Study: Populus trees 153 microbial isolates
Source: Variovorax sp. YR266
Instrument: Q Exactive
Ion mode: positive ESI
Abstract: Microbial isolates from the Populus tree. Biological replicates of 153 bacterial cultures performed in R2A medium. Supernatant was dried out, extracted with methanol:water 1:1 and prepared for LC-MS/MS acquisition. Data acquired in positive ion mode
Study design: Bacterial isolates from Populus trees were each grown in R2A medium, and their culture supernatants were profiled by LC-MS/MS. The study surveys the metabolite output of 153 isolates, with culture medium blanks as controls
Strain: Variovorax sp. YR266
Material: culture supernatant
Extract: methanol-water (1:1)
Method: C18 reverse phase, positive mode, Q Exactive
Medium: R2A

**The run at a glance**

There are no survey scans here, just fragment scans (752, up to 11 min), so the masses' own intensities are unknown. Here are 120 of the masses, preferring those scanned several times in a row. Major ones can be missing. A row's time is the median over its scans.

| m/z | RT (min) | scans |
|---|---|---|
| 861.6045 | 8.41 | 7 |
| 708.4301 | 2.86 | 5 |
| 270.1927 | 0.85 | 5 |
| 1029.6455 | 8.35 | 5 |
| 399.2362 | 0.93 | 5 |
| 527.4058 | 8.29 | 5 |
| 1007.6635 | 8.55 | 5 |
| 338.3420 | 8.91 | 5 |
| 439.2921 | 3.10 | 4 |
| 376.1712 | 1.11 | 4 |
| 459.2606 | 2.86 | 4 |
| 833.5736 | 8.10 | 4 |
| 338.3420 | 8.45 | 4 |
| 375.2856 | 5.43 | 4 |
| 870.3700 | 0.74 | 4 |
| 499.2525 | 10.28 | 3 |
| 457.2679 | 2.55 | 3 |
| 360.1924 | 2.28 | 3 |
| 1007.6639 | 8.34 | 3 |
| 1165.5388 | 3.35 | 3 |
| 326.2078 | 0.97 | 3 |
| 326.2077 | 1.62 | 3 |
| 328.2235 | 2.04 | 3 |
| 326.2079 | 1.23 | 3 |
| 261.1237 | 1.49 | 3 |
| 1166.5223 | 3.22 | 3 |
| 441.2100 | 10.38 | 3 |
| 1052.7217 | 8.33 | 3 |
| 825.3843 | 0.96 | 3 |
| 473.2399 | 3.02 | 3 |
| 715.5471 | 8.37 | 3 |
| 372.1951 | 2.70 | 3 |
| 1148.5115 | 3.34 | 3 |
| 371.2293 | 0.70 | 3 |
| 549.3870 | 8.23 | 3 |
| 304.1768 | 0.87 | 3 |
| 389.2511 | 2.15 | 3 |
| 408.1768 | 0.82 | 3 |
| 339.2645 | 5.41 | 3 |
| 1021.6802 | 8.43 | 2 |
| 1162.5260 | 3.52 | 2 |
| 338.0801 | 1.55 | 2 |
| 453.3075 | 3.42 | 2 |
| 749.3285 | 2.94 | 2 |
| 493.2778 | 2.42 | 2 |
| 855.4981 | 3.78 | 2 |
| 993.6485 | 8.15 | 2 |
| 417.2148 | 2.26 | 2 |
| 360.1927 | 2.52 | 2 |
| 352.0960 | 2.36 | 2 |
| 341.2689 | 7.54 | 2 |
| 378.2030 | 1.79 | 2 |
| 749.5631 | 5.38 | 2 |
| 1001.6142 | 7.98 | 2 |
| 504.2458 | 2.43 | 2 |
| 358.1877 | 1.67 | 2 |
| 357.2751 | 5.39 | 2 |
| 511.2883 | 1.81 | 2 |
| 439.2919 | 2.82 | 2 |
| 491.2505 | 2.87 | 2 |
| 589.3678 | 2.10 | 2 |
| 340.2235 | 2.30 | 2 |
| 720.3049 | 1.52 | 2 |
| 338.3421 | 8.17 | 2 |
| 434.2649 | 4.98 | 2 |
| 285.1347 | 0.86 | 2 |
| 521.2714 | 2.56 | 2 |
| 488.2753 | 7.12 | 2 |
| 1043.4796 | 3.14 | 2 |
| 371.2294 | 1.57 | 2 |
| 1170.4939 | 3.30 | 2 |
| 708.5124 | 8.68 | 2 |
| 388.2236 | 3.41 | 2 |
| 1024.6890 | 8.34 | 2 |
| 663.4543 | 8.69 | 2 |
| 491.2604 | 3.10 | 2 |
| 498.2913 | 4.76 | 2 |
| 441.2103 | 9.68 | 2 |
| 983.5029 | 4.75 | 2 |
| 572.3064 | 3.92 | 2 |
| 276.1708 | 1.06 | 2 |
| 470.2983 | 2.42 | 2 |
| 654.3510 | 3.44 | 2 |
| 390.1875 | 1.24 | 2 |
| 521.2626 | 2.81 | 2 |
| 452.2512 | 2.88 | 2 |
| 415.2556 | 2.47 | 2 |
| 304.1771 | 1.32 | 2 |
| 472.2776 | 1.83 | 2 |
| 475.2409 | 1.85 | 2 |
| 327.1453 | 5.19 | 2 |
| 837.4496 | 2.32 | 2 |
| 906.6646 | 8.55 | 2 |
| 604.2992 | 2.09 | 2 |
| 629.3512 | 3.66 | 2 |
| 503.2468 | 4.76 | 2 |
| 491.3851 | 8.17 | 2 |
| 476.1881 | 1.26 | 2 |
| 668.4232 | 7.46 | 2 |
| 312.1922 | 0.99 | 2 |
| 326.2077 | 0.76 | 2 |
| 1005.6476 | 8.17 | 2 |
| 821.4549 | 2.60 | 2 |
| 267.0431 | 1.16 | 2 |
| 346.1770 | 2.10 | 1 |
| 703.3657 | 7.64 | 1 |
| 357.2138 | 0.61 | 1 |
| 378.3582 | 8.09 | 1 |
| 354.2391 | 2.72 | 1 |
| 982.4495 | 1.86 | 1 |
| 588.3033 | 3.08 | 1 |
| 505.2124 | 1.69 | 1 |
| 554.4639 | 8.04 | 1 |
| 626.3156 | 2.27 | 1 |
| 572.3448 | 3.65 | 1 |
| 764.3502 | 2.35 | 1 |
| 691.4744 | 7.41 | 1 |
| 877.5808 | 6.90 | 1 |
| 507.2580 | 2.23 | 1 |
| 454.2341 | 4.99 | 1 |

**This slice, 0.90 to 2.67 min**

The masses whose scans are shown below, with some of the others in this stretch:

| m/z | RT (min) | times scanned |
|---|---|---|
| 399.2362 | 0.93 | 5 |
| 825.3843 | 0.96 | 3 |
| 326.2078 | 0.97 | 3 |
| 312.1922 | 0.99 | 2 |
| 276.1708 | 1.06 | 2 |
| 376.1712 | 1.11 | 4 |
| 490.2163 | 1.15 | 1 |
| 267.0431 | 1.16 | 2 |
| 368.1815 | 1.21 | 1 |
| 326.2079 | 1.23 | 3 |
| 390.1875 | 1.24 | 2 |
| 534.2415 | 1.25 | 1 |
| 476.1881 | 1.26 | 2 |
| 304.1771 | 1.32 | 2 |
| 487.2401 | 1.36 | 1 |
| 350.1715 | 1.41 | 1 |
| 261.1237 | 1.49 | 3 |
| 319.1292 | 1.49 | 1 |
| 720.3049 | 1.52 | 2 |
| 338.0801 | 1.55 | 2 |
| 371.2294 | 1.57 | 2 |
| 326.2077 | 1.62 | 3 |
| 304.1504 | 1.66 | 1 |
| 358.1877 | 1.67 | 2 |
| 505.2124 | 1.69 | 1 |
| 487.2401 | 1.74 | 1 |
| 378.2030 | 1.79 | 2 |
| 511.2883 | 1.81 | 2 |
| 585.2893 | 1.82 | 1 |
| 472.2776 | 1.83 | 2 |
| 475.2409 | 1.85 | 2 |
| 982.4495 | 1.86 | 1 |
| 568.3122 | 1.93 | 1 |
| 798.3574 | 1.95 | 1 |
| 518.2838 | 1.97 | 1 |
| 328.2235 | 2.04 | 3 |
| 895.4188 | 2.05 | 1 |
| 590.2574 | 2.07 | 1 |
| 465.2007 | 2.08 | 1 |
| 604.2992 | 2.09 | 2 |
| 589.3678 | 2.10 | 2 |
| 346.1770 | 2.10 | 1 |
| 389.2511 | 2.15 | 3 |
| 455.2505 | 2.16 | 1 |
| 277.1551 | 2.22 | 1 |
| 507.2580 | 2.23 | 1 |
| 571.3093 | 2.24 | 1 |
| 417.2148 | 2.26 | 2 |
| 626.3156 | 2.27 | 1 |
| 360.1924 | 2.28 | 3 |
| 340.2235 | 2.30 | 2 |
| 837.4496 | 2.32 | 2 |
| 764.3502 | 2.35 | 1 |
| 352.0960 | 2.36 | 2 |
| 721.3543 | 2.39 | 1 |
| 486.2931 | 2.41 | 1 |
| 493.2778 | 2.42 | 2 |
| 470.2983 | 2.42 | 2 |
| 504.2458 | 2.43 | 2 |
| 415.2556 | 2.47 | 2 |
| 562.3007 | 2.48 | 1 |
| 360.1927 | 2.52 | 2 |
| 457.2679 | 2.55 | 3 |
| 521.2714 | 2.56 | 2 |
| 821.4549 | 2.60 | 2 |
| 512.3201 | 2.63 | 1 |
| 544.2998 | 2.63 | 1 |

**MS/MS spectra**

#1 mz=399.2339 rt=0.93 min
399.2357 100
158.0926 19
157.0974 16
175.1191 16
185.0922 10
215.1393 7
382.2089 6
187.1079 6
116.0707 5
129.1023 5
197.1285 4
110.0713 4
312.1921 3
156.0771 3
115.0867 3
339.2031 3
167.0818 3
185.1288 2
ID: Ion C17H31N6O5+, likely [M+H]+ of C17H30N6O5; structure open. Estimated probability 0.90.
Annotated peaks:
m/z 110.0713 C5H8N3+
m/z 115.0867 C5H11N2O+
m/z 116.0707 C5H10NO2+
m/z 129.1023 C6H13N2O+
m/z 156.0771 C6H10N3O2+
m/z 157.0974 C7H13N2O2+
m/z 158.0926 C6H12N3O2+
m/z 167.0818 C8H11N2O2+
m/z 175.1191 C6H15N4O2+
m/z 185.0922 C8H13N2O3+
m/z 185.1288 C9H17N2O2+
m/z 187.1079 C8H15N2O3+
m/z 197.1285 C10H17N2O2+
m/z 215.1393 C10H19N2O3+
m/z 312.1921 C15H26N3O4+ loss of C2H5N3O
m/z 339.2031 C16H27N4O4+ loss of CH4N2O
m/z 382.2089 C17H28N5O5+ loss of NH3
m/z 399.2357 C17H31N6O5+ (precursor)

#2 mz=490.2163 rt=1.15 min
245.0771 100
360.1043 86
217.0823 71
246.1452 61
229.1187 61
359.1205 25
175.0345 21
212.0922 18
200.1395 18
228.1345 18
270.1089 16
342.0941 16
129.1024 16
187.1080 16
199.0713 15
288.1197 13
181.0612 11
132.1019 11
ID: Ion C19H32N5O10+, likely [M+H]+ of C19H31N5O10; structure open. Estimated probability 0.93.
Annotated peaks:
m/z 129.1024 C6H13N2O+
m/z 132.1019 C6H14NO2+
m/z 175.0345 C5H7N2O5+
m/z 181.0612 C8H9N2O3+
m/z 187.1080 C8H15N2O3+
m/z 199.0713 C8H11N2O4+
m/z 200.1395 C9H18N3O2+
m/z 212.0922 C10H14NO4+
m/z 217.0823 C8H13N2O5+
m/z 228.1345 C10H18N3O3+
m/z 229.1187 C10H17N2O4+
m/z 245.0771 C9H13N2O6+
m/z 246.1452 C10H20N3O4+
m/z 270.1089 C11H16N3O5+
m/z 288.1197 C11H18N3O6+
m/z 342.0941 C13H16N3O8+
m/z 359.1205 C13H19N4O8+
m/z 360.1043 C13H18N3O9+

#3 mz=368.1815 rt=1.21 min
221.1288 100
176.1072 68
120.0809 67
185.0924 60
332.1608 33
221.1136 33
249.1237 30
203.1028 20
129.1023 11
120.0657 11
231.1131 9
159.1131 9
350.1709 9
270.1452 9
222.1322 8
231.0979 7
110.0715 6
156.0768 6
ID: [M+H]+ of C17H25N3O6; a weak lead is Phe-Thr-Thr, CC(O)C(NC(=O)C(NC(=O)C(N)Cc1ccccc1)C(C)O)C(=O)O or something close to it. Estimated probability 0.63.
Annotated peaks:
m/z 110.0715 C5H8N3+
m/z 120.0657 C4H10NO3+
m/z 120.0809 C8H10N+
m/z 129.1023 C6H13N2O+
m/z 156.0768 C6H10N3O2+
m/z 159.1131 C7H15N2O2+
m/z 176.1072 C11H14NO+
m/z 185.0924 C8H13N2O3+
m/z 203.1028 C8H15N2O4+
m/z 221.1136 C8H17N2O5+
m/z 221.1288 C12H17N2O2+
m/z 231.0979 C9H15N2O5+
m/z 231.1131 C13H15N2O2+
m/z 249.1237 C13H17N2O3+
m/z 270.1452 C12H20N3O4+ loss of C5H6O2
m/z 332.1608 C17H22N3O4+ loss of 2 H2O
m/z 350.1709 C17H24N3O5+ loss of H2O

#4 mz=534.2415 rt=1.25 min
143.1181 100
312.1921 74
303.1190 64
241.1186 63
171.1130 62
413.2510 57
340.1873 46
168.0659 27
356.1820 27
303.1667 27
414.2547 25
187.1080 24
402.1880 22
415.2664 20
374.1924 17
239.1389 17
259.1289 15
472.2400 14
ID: Small ions: 171.1130 C8H15N2O2+, 168.0659 C8H10NO3+, 143.1181 C7H15N2O+.

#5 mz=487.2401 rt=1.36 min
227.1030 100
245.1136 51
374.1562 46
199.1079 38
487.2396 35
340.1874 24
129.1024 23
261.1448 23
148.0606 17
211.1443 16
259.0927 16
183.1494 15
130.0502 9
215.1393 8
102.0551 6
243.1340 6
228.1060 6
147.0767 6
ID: Ion C21H35N4O9+, likely [M+H]+ of C21H34N4O9; structure open. Estimated probability 0.99. Class: Polypeptides.
Annotated peaks:
m/z 102.0551 C4H8NO2+
m/z 129.1024 C6H13N2O+
m/z 130.0502 C5H8NO3+
m/z 147.0767 C5H11N2O3+
m/z 148.0606 C5H10NO4+
m/z 183.1494 C10H19N2O+
m/z 199.1079 C9H15N2O3+
m/z 211.1443 C11H19N2O2+
m/z 215.1393 C10H19N2O3+
m/z 227.1030 C10H15N2O4+
m/z 243.1340 C11H19N2O4+
m/z 245.1136 C10H17N2O5+
m/z 259.0927 C10H15N2O6+
m/z 261.1448 C11H21N2O5+
m/z 340.1874 C16H26N3O5+
m/z 374.1562 C15H24N3O8+
m/z 487.2396 C21H35N4O9+ (precursor)

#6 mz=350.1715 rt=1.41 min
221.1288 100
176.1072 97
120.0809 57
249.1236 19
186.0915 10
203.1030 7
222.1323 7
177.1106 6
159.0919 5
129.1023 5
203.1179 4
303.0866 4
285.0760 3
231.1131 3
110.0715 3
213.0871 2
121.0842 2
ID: Ion C17H24N3O5+, likely [M+H]+ of C17H23N3O5; structure open. Estimated probability 0.84.
Chance of each structure for C17H23N3O5 [M+H]+:
CC=C(NC(=O)C(Cc1ccccc1)NC(=O)C(N)C(C)O)C(=O)O (in silico) 0.10
CC=C(NC(=O)C(NC(=O)C(N)Cc1ccccc1)C(C)O)C(=O)O (in silico) 0.04
none of these 0.86
Annotated peaks:
m/z 120.0809 C8H10N+
m/z 129.1023 C6H13N2O+
m/z 159.0919 C10H11N2+
m/z 176.1072 C11H14NO+
m/z 186.0915 C12H12NO+
m/z 203.1030 C8H15N2O4+
m/z 203.1179 C12H15N2O+
m/z 221.1288 C12H17N2O2+
m/z 249.1236 C13H17N2O3+

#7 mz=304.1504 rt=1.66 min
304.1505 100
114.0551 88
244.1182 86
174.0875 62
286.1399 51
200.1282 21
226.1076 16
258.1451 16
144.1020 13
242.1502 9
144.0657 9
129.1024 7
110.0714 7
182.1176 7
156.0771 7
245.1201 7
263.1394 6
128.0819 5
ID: Ion C12H22N3O6+, likely [M+H]+ of C12H21N3O6; structure open. Estimated probability 0.97.
Annotated peaks:
m/z 110.0714 C5H8N3+
m/z 114.0551 C5H8NO2+
m/z 128.0819 C5H10N3O+
m/z 129.1024 C6H13N2O+
m/z 144.0657 C6H10NO3+
m/z 144.1020 C7H14NO2+
m/z 156.0771 C6H10N3O2+
m/z 174.0875 C6H12N3O3+
m/z 182.1176 C10H16NO2+
m/z 200.1282 C10H18NO3+
m/z 226.1076 C11H16NO4+ loss of CH6N2O2
m/z 242.1502 C11H20N3O3+ loss of CH2O3
m/z 244.1182 C11H18NO5+ loss of CH4N2O
m/z 258.1451 C11H20N3O4+ loss of CH2O2
m/z 286.1399 C12H20N3O5+ loss of H2O
m/z 304.1505 C12H22N3O6+ (precursor)

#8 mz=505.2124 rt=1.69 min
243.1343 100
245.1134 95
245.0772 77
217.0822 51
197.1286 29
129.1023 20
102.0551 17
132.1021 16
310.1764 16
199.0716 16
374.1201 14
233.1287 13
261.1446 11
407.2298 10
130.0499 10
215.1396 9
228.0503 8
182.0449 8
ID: Ion C20H33N4O11+, likely [M+H]+ of C20H32N4O11; structure open. Estimated probability 0.97. Class: Polypeptides.
Annotated peaks:
m/z 102.0551 C4H8NO2+
m/z 129.1023 C6H13N2O+
m/z 130.0499 C5H8NO3+
m/z 132.1021 C6H14NO2+
m/z 182.0449 C8H8NO4+
m/z 197.1286 C10H17N2O2+
m/z 199.0716 C8H11N2O4+
m/z 215.1396 C10H19N2O3+
m/z 217.0822 C8H13N2O5+
m/z 228.0503 C9H10NO6+
m/z 233.1287 C13H17N2O2+
m/z 243.1343 C11H19N2O4+
m/z 245.0772 C9H13N2O6+
m/z 245.1134 C10H17N2O5+
m/z 261.1446 C11H21N2O5+
m/z 310.1764 C15H24N3O4+
m/z 374.1201 C14H20N3O9+

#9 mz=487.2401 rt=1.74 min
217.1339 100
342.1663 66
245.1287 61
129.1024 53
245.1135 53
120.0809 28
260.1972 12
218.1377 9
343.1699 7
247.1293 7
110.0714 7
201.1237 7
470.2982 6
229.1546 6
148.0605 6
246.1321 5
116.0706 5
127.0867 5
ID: Small ions: 148.0605 C5H10NO4+, 129.1024 C6H13N2O+, 120.0809 C8H10N+, 116.0706 C5H10NO2+, 110.0714 C5H8N3+. Often a marker: 120.0809 (phenylalanine immonium); isomers are possible. Ranked ion formulas (unconfirmed): C21H35N4O9+ 0.26.

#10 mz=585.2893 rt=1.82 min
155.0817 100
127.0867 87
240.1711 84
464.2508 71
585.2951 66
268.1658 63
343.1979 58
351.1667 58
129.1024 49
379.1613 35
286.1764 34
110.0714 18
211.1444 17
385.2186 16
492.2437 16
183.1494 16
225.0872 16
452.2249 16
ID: Small ions: 155.0817 C7H11N2O2+, 129.1024 C6H13N2O+, 127.0867 C6H11N2O+, 110.0714 C5H8N3+. Often a marker: 110.0714 (histidine immonium); isomers are possible.

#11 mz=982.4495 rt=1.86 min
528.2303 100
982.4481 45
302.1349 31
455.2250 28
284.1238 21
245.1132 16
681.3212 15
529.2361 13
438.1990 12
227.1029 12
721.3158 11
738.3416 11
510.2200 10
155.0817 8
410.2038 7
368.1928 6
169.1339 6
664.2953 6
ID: Small ions: 169.1339 C9H17N2O+, 155.0817 C7H11N2O2+.

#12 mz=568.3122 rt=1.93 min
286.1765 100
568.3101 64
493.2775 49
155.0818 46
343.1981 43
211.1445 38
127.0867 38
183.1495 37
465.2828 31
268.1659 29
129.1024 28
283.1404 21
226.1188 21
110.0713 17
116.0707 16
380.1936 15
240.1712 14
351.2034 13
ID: Ion C25H42N7O8+, likely [M+H]+ of C25H41N7O8; structure open. Estimated probability 0.97.
Annotated peaks:
m/z 110.0713 C5H8N3+
m/z 116.0707 C5H10NO2+
m/z 127.0867 C6H11N2O+
m/z 129.1024 C6H13N2O+
m/z 155.0818 C7H11N2O2+
m/z 183.1495 C10H19N2O+
m/z 211.1445 C11H19N2O2+
m/z 226.1188 C10H16N3O3+
m/z 240.1712 C12H22N3O2+
m/z 268.1659 C13H22N3O3+
m/z 283.1404 C12H19N4O4+
m/z 286.1765 C13H24N3O4+
m/z 343.1981 C15H27N4O5+
m/z 351.2034 C17H27N4O4+
m/z 380.1936 C17H26N5O5+
m/z 465.2828 C22H37N6O5+
m/z 493.2775 C23H37N6O6+ loss of C2H5NO2
m/z 568.3101 C25H42N7O8+ (precursor)

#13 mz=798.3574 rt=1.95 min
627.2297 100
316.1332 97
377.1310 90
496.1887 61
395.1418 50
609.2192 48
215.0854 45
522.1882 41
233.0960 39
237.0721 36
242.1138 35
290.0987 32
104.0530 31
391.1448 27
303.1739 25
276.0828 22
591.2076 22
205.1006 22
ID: No confident match or formula.

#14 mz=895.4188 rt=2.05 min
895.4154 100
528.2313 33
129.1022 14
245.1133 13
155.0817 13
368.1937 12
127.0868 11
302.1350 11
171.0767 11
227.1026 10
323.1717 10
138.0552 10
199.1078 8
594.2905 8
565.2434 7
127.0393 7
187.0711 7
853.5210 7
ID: Small ions: 171.0767 C7H11N2O3+, 155.0817 C7H11N2O2+, 138.0552 C7H8NO2+, 129.1022 C6H13N2O+, 127.0868 C6H11N2O+, 127.0393 C6H7O3+.

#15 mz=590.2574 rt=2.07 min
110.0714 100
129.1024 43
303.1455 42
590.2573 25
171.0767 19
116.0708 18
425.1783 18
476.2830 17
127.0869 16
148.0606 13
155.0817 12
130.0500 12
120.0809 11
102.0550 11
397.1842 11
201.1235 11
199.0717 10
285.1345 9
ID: Ion C26H36N7O9+, likely [M+H]+ of C26H35N7O9; structure open. Estimated probability 0.94.
Chance of each structure for C26H35N7O9 [M+H]+:
CC(NC(=O)C(CO)NC(=O)C(N)CCC(=O)O)C(=O)NC(Cc1cnc[nH]1)C(=O)NC(Cc1ccccc1)C(=O)O (in silico) 0.21
none of these 0.79
Annotated peaks:
m/z 102.0550 C4H8NO2+
m/z 110.0714 C5H8N3+
m/z 116.0708 C5H10NO2+
m/z 120.0809 C8H10N+
m/z 127.0869 C6H11N2O+
m/z 129.1024 C6H13N2O+
m/z 130.0500 C5H8NO3+
m/z 148.0606 C5H10NO4+
m/z 155.0817 C7H11N2O2+
m/z 171.0767 C7H11N2O3+
m/z 199.0717 C8H11N2O4+
m/z 201.1235 C9H17N2O3+
m/z 303.1455 C15H19N4O3+
m/z 397.1842 C16H25N6O6+
m/z 425.1783 C17H25N6O7+
m/z 590.2573 C26H36N7O9+ (precursor)

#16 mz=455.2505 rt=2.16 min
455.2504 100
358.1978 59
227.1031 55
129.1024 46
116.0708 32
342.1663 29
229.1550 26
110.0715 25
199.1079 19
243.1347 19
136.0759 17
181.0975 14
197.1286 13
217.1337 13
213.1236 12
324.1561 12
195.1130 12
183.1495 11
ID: Ion C21H35N4O7+, likely [M+H]+ of C21H34N4O7; structure open. Estimated probability 0.99.
Annotated peaks:
m/z 110.0715 C5H8N3+
m/z 116.0708 C5H10NO2+
m/z 129.1024 C6H13N2O+
m/z 136.0759 C8H10NO+
m/z 181.0975 C9H13N2O2+
m/z 183.1495 C10H19N2O+
m/z 195.1130 C10H15N2O2+
m/z 197.1286 C10H17N2O2+
m/z 199.1079 C9H15N2O3+
m/z 213.1236 C10H17N2O3+
m/z 217.1337 C13H17N2O+
m/z 227.1031 C10H15N2O4+
m/z 229.1550 C11H21N2O3+
m/z 243.1347 C11H19N2O4+
m/z 324.1561 C15H22N3O5+
m/z 342.1663 C15H24N3O6+
m/z 358.1978 C16H28N3O6+ loss of C5H7NO
m/z 455.2504 C21H35N4O7+ (precursor)

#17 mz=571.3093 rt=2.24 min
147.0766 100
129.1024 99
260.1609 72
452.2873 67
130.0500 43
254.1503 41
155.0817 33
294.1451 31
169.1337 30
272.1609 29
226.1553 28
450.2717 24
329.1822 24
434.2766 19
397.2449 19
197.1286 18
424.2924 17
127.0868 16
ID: Ion C25H43N6O9+, likely [M+H]+ of C25H42N6O9; structure open. Estimated probability 0.92.
Annotated peaks:
m/z 127.0868 C6H11N2O+
m/z 129.1024 C6H13N2O+
m/z 130.0500 C5H8NO3+
m/z 147.0766 C5H11N2O3+
m/z 155.0817 C7H11N2O2+
m/z 169.1337 C9H17N2O+
m/z 197.1286 C10H17N2O2+
m/z 226.1553 C11H20N3O2+
m/z 254.1503 C12H20N3O3+
m/z 260.1609 C11H22N3O4+
m/z 272.1609 C12H22N3O4+
m/z 294.1451 C14H20N3O4+

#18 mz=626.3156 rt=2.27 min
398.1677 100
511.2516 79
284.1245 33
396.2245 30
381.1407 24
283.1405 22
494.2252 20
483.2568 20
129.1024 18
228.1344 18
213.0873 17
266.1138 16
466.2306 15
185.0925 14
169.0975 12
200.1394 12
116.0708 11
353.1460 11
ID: Small ions: 169.0975 C8H13N2O2+, 129.1024 C6H13N2O+, 116.0708 C5H10NO2+.

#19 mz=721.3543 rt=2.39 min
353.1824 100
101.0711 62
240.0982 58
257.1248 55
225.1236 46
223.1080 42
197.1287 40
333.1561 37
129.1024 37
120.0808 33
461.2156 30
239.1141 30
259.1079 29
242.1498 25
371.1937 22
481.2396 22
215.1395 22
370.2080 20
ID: Small ions: 129.1024 C6H13N2O+, 120.0808 C8H10N+, 101.0711 C4H9N2O+. Often a marker: 120.0808 (phenylalanine immonium); isomers are possible.

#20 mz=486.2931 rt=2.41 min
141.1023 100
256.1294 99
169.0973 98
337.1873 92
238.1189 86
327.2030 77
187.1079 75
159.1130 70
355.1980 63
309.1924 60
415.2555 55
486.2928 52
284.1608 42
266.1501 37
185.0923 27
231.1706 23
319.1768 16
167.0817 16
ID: Ion C22H40N5O7+, likely [M+H]+ of C22H39N5O7; structure open. Estimated probability 0.99. Class: Polypeptides.
Annotated peaks:
m/z 141.1023 C7H13N2O+
m/z 159.1130 C7H15N2O2+
m/z 167.0817 C8H11N2O2+
m/z 169.0973 C8H13N2O2+
m/z 185.0923 C8H13N2O3+
m/z 187.1079 C8H15N2O3+
m/z 231.1706 C11H23N2O3+
m/z 238.1189 C11H16N3O3+
m/z 256.1294 C11H18N3O4+
m/z 266.1501 C13H20N3O3+
m/z 284.1608 C13H22N3O4+
m/z 309.1924 C15H25N4O3+
m/z 319.1768 C18H25NO4+•
m/z 327.2030 C15H27N4O4+
m/z 337.1873 C16H25N4O4+
m/z 355.1980 C16H27N4O5+
m/z 415.2555 C19H35N4O6+ loss of C3H5NO
m/z 486.2928 C22H40N5O7+ (precursor)

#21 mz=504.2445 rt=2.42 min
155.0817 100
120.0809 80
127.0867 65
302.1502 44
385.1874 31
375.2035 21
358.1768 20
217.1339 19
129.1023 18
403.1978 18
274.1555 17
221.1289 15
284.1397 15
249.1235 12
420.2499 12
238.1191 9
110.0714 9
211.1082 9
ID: Ion C24H34N5O7+, likely [M+H]+ of C24H33N5O7; structure open. Estimated probability 0.93.
Annotated peaks:
m/z 110.0714 C5H8N3+
m/z 120.0809 C8H10N+
m/z 127.0867 C6H11N2O+
m/z 129.1023 C6H13N2O+
m/z 155.0817 C7H11N2O2+
m/z 211.1082 C10H15N2O3+
m/z 217.1339 C13H17N2O+
m/z 221.1289 C12H17N2O2+
m/z 238.1191 C11H16N3O3+
m/z 249.1235 C13H17N2O3+
m/z 274.1555 C15H20N3O2+
m/z 284.1397 C16H18N3O2+
m/z 302.1502 C16H20N3O3+
m/z 358.1768 C19H24N3O4+
m/z 375.2035 C19H27N4O4+
m/z 385.1874 C20H25N4O4+
m/z 403.1978 C20H27N4O5+
m/z 420.2499 C22H34N3O5+ loss of C2N2O2

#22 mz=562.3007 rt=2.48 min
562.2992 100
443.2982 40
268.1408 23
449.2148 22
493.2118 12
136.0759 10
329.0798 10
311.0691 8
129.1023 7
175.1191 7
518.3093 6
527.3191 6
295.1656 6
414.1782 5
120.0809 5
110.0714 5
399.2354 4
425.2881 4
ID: Small ions: 136.0759 C8H10NO+, 129.1023 C6H13N2O+, 120.0809 C8H10N+, 110.0714 C5H8N3+. Often a marker: 136.0759 (tyrosine immonium); isomers are possible.

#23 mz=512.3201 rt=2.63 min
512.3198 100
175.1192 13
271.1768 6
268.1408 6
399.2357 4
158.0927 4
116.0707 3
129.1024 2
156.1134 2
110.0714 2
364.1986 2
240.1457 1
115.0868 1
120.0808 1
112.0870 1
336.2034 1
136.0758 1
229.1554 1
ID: Ion C23H42N7O6+, likely [M+H]+ of C23H41N7O6; structure open. Estimated probability 0.95.
Annotated peaks:
m/z 110.0714 C5H8N3+
m/z 112.0870 C5H10N3+
m/z 115.0868 C5H11N2O+
m/z 116.0707 C5H10NO2+
m/z 120.0808 C8H10N+
m/z 129.1024 C6H13N2O+
m/z 136.0758 C8H10NO+
m/z 156.1134 C7H14N3O+
m/z 158.0927 C6H12N3O2+
m/z 175.1192 C6H15N4O2+
m/z 229.1554 C11H21N2O3+
m/z 240.1457 C10H18N5O2+
m/z 268.1408 C11H18N5O3+
m/z 271.1768 C12H23N4O3+
m/z 336.2034 C16H26N5O3+
m/z 364.1986 C17H26N5O4+
m/z 399.2357 C17H31N6O5+
m/z 512.3198 C23H42N7O6+ (precursor)

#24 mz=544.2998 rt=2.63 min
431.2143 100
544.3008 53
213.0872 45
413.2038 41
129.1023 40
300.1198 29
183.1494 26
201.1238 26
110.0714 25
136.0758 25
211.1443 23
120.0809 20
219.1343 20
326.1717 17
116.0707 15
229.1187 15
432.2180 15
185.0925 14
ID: Small ions: 136.0758 C8H10NO+, 129.1023 C6H13N2O+, 120.0809 C8H10N+, 116.0707 C5H10NO2+, 110.0714 C5H8N3+. Often a marker: 136.0758 (tyrosine immonium), 120.0809 (phenylalanine immonium), 110.0714 (histidine immonium); isomers are possible.

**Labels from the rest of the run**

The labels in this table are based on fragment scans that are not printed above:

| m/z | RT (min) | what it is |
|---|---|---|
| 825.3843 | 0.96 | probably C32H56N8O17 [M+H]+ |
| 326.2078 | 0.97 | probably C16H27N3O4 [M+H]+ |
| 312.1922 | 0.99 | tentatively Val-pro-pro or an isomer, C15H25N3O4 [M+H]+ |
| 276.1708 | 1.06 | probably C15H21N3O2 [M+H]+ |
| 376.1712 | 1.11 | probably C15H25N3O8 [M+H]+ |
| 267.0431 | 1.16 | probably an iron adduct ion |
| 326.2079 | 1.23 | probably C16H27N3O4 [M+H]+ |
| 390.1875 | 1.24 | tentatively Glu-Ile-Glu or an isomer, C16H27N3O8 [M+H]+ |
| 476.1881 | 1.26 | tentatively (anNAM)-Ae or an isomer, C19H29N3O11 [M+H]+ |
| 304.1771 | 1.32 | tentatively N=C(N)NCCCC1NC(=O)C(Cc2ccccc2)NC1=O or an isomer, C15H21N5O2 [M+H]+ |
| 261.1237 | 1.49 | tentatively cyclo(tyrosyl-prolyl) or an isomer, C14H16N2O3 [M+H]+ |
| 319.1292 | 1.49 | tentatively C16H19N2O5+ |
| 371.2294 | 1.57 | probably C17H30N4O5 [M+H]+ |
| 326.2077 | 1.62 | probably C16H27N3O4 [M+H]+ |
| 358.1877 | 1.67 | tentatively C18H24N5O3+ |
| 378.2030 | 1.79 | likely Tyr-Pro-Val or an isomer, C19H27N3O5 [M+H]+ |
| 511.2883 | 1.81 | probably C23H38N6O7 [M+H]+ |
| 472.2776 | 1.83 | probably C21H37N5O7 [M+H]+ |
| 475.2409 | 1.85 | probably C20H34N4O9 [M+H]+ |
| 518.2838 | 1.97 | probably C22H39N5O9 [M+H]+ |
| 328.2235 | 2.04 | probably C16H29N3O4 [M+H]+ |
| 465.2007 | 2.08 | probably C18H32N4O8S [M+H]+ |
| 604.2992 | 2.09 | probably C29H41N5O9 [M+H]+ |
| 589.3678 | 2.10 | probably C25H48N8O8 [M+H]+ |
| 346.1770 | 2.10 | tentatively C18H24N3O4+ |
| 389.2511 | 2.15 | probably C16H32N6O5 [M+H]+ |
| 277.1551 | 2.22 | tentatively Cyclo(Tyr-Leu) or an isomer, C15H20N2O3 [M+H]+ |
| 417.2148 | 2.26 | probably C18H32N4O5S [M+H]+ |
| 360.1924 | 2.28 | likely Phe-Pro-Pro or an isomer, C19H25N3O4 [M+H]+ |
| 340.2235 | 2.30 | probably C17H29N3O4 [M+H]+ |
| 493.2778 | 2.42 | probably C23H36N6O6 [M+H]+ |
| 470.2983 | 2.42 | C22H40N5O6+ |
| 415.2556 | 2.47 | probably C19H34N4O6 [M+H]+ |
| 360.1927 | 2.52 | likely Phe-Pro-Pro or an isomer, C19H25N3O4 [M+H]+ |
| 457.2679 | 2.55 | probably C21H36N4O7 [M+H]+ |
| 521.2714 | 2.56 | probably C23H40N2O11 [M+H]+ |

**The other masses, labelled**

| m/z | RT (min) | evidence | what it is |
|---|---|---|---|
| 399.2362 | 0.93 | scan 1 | probably C17H30N6O5 [M+H]+ |
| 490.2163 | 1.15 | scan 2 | probably C19H31N5O10 [M+H]+ |
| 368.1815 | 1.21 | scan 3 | tentatively Phe-Thr-Thr or an isomer, C17H25N3O6 [M+H]+ |
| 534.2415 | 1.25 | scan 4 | unknown |
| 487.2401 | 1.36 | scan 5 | probably C21H34N4O9 [M+H]+ |
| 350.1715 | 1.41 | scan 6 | probably C17H23N3O5 [M+H]+ |
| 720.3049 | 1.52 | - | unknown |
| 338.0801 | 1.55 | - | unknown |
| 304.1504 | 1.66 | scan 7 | probably C12H21N3O6 [M+H]+ |
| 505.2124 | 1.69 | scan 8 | probably C20H32N4O11 [M+H]+ |
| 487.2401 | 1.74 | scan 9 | unknown |
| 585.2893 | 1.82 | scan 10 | unknown |
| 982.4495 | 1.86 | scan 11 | unknown |
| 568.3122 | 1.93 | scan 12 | probably C25H41N7O8 [M+H]+ |
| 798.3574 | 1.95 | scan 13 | unknown |
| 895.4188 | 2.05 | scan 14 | unknown |
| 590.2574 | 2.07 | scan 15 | probably C26H35N7O9 [M+H]+ |
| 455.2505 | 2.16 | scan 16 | probably C21H34N4O7 [M+H]+ |
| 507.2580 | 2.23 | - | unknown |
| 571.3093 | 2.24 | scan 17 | probably C25H42N6O9 [M+H]+ |
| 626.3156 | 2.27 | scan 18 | unknown |
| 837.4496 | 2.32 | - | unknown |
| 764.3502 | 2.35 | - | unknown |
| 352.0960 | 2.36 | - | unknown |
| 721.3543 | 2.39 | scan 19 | unknown |
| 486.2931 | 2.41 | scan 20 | probably C22H39N5O7 [M+H]+ |
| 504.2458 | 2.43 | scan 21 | probably C24H33N5O7 [M+H]+ |
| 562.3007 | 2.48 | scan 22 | unknown |
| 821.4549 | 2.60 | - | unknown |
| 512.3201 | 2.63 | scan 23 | probably C23H41N7O6 [M+H]+ |
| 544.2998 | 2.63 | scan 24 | unknown |